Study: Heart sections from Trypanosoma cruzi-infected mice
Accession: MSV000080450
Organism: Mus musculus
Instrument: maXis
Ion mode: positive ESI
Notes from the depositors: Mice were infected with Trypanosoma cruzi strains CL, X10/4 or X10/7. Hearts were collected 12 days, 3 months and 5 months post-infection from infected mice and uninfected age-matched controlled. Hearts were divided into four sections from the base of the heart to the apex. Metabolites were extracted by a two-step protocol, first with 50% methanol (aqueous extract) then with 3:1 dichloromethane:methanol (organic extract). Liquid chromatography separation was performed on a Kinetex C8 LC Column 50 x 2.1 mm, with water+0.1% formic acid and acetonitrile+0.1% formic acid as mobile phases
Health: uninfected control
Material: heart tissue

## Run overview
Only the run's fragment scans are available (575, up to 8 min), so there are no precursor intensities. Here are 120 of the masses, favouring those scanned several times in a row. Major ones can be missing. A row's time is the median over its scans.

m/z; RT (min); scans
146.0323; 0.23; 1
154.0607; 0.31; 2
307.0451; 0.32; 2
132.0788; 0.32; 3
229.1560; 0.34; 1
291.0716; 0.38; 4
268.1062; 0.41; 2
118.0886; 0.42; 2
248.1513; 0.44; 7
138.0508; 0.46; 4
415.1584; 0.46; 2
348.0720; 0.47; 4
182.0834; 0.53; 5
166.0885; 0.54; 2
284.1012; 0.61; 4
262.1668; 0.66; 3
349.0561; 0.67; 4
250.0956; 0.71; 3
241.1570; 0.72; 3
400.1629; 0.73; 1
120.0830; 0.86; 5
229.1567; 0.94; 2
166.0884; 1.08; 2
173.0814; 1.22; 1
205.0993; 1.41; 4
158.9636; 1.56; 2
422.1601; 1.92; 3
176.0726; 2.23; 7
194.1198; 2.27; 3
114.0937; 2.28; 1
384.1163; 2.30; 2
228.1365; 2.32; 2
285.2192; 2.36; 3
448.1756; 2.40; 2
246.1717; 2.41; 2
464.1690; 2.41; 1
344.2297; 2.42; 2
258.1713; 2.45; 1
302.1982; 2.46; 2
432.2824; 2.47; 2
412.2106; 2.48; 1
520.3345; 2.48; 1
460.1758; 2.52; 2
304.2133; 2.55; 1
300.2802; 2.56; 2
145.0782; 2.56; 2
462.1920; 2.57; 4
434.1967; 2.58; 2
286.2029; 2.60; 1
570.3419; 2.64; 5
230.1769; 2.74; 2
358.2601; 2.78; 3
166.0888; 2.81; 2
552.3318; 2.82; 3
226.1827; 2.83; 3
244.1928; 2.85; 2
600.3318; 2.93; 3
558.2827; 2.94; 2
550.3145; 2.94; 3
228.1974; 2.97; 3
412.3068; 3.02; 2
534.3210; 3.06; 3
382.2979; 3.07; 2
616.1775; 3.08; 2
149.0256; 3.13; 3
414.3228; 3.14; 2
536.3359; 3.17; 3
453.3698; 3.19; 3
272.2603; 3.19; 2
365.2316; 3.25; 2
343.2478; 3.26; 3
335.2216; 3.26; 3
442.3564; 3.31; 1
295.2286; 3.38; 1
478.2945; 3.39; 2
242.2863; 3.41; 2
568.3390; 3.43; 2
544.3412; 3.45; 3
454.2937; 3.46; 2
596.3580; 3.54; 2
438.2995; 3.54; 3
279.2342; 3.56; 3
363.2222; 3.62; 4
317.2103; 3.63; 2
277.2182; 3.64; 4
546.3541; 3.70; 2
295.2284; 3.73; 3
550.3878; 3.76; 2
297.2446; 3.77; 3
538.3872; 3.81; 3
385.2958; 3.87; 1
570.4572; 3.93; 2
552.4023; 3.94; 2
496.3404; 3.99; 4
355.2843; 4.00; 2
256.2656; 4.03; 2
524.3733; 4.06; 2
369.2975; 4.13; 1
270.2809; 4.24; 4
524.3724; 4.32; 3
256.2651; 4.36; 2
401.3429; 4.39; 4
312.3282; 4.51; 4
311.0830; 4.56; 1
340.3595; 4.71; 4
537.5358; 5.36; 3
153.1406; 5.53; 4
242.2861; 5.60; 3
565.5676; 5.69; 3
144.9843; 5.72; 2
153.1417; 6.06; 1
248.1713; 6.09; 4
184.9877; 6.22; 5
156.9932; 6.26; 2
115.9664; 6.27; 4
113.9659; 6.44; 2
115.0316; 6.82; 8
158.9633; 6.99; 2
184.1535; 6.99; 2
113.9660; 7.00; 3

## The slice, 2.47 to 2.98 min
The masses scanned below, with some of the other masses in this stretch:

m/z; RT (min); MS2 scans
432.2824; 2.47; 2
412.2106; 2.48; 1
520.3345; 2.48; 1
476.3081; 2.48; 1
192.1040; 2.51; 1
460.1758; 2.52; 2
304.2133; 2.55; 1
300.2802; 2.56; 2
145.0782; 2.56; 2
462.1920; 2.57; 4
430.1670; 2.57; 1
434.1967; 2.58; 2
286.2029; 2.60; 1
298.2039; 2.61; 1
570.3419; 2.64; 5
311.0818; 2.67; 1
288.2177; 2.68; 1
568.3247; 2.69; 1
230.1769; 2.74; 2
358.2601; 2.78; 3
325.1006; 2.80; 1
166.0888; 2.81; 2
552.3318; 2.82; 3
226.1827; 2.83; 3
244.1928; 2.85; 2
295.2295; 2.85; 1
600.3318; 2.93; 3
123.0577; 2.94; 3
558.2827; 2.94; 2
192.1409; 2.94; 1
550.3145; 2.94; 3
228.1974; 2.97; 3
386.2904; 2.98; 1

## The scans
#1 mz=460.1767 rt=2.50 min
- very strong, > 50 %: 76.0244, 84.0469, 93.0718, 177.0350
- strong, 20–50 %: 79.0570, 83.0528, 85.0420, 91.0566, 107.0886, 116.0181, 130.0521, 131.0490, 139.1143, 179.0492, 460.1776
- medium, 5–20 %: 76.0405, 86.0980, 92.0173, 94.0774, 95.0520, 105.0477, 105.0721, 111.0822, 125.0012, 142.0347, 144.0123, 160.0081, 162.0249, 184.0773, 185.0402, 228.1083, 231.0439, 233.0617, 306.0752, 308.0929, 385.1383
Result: Low-mass fragments fit 111.0822 C7H11O+, 86.0980 C5H12N+, 76.0405 C2H6NO2+.

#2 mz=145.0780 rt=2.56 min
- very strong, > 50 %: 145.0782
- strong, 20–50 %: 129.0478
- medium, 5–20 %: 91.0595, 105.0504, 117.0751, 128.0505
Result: Precursor loses NH3 to 128.0505. Low-mass fragments fit 128.0505 C9H6N+.

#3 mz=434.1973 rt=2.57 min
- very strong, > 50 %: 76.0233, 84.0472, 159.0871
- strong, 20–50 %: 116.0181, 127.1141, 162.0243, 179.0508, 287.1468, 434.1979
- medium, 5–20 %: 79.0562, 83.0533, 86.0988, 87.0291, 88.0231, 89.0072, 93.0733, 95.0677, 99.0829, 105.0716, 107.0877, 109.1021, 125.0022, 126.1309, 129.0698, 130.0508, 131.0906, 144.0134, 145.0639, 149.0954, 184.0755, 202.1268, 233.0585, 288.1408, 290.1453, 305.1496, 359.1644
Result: Ion C18H32N3O7S+, likely [M+H]+ of C18H31N3O7S; structure open. Much of the strong signal is not assigned to this ion.

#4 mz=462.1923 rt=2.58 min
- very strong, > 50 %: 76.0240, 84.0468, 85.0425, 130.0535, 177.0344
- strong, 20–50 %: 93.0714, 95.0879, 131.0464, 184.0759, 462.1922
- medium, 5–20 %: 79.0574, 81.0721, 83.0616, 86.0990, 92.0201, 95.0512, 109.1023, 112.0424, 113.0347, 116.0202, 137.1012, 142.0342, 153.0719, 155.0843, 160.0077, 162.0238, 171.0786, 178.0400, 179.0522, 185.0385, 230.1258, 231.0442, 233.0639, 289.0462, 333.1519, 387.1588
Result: Fragment formulas: 387.1588 C17H27N2O6S+, 179.0522 C10H11OS+, 131.0464 C4H7N2O3+, 93.0714 C7H9+. Ion C19H32N3O8S+, likely [M+H]+ of C19H31N3O8S; structure open. Class: Carboxylic acids and derivatives.
Possible structures for C19H31N3O8S [M+H]+ (probability):
- 0.08 CCCCCC1OC(=O)CC1SCC(NC(=O)CCC(N)C(=O)O)C(=O)NCC(=O)O (in silico)
- 0.03 CCCCC=CC(CC(=O)O)SCC(NC(=O)CCC(N)C(=O)O)C(=O)NCC(=O)O (in silico)
- 0.89 not listed

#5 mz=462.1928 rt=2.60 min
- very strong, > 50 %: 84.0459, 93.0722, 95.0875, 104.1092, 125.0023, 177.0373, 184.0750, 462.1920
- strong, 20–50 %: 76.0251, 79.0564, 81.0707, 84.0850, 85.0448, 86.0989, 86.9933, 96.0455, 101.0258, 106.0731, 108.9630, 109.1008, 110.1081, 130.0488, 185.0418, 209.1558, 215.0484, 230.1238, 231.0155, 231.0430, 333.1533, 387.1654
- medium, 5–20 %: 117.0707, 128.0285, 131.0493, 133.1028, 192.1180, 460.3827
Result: Precursor loses C5H7NO3 to 333.1533. Low-mass fragments fit 117.0707 C9H9+, 84.0459 C4H6NO+, 81.0707 C6H9+.

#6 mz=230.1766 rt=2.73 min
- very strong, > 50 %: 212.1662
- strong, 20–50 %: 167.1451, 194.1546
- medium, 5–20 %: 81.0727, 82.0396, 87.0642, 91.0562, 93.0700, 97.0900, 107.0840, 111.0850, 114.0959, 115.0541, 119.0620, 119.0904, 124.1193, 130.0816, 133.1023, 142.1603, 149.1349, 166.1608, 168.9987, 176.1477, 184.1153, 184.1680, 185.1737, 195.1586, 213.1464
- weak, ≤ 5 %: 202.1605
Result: Fragment formulas: 212.1662 C12H22NO2+, 194.1546 C12H20NO+, 184.1680 C11H22NO+, 93.0700 C7H9+. Ion C12H24NO3+, likely [M+H]+ of C12H23NO3; structure open.

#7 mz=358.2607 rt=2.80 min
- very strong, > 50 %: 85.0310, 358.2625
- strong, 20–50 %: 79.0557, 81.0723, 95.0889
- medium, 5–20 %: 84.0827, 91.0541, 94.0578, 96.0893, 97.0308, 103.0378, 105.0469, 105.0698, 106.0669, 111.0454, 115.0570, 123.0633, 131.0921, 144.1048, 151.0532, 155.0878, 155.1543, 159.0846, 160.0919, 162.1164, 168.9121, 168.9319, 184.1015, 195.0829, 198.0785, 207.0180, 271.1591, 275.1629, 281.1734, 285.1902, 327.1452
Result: Best ion formula, uncertain: C19H36NO5+. Much of the strong signal is not assigned to this ion.

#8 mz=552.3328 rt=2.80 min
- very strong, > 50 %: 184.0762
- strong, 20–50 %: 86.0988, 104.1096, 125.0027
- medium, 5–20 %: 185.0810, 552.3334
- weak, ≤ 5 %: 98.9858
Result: Tentatively the lipid PC 18:1;O (C26H50NO9P, [M+H]+).

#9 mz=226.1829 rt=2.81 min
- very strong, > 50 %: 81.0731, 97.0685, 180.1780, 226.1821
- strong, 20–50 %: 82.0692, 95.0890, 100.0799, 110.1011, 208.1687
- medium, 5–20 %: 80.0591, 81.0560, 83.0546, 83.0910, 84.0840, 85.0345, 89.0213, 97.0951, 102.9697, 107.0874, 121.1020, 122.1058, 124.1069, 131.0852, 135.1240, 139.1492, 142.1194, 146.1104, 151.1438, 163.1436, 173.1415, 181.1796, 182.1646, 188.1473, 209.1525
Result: Ion formula C13H24NO2+; adduct and structure open. A better scan would help confirm this. Much of the strong signal is not assigned to this ion.

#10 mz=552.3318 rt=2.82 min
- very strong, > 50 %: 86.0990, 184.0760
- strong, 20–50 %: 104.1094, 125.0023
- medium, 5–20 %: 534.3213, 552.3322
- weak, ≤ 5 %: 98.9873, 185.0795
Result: Tentatively the lipid PC 18:1;O (C26H50NO9P, [M+H]+).

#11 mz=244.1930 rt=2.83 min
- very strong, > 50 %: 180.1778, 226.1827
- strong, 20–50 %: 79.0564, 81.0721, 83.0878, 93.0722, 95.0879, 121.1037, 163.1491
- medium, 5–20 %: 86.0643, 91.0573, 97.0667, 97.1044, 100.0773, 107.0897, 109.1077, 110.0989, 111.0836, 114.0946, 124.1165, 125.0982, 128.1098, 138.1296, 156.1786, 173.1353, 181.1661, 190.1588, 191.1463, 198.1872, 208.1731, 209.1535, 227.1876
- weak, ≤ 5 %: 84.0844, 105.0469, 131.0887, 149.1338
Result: Ion formula C13H26NO3+; adduct and structure open. A better scan would help confirm this. Much of the strong signal is not assigned to this ion.

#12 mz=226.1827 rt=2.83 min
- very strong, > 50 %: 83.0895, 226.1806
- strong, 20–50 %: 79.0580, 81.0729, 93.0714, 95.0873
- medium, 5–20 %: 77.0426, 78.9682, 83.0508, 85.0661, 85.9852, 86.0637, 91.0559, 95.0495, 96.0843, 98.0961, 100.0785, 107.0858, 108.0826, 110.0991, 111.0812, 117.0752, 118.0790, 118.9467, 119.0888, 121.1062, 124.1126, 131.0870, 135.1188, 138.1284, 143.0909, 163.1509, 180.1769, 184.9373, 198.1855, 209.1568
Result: Ion formula C13H24NO2+; adduct and structure open. A better scan would help confirm this. Much of the strong signal is not assigned to this ion.

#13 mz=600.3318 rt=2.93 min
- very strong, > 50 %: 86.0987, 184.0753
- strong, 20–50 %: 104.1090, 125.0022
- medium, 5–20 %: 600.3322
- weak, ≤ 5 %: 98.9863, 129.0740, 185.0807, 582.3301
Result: Best ion formula, uncertain: C28H52NNaO9P+. This ion alone may not settle the call.

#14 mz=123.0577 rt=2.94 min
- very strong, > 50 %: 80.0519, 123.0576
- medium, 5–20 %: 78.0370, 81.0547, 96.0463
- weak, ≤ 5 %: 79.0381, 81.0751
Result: Precursor loses HCN to 96.0463, HNCO to 80.0519, CH3NO to 78.0370.

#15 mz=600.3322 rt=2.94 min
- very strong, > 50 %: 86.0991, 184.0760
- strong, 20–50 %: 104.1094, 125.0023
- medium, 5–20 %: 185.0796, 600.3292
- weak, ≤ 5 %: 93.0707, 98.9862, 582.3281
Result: Ion C30H51NO9P+, likely [M+H]+ of C30H50NO9P; structure open. Class: Glycerophospholipids.

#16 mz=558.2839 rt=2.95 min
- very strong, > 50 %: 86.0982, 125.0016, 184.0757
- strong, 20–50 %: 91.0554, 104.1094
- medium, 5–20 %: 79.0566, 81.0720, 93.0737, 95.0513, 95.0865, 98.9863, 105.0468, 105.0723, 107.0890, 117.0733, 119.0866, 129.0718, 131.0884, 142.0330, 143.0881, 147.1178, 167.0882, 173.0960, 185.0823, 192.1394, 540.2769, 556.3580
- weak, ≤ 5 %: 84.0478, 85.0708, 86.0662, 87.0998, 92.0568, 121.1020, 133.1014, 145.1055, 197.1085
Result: Low-mass fragments fit 147.1178 C11H15+, 95.0865 C7H11+.

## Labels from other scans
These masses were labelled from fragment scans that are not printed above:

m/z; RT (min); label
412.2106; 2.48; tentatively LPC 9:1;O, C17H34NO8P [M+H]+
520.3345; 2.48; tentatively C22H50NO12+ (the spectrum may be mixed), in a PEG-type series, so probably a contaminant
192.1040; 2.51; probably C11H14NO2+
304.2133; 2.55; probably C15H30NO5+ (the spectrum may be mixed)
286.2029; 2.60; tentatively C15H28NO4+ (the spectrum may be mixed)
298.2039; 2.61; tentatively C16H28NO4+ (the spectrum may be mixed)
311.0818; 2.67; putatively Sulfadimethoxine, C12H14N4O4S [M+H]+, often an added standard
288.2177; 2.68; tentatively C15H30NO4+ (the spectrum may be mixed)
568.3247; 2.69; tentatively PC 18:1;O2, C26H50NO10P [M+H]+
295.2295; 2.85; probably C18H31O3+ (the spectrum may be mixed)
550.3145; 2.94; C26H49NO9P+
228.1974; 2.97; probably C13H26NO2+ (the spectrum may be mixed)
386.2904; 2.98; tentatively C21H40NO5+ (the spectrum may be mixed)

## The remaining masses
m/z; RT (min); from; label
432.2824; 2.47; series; likely a PEG-type polymer or detergent, in a series 44.026 Da apart in neutral mass
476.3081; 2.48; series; likely a PEG-type polymer or detergent, in a series 44.026 Da apart in neutral mass
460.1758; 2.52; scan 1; unassigned
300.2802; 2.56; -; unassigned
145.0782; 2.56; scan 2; unassigned
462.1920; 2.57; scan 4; probably C19H31N3O8S [M+H]+
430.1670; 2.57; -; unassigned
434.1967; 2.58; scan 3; probably C18H31N3O7S [M+H]+ (the spectrum may be mixed)
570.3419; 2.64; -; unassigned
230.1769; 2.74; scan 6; probably C12H23NO3 [M+H]+
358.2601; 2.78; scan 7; tentatively C19H36NO5+ (the spectrum may be mixed)
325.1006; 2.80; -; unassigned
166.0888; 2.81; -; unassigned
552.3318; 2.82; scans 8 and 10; tentatively PC 18:1;O, C26H50NO9P [M+H]+
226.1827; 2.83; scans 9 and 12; probably C13H24NO2+ (the spectrum may be mixed)
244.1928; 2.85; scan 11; probably C13H26NO3+ (the spectrum may be mixed)
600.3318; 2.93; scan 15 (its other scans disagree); probably C30H50NO9P [M+H]+
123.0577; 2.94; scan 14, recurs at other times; unassigned (perhaps background, or a peak's tail)
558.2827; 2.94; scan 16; unassigned
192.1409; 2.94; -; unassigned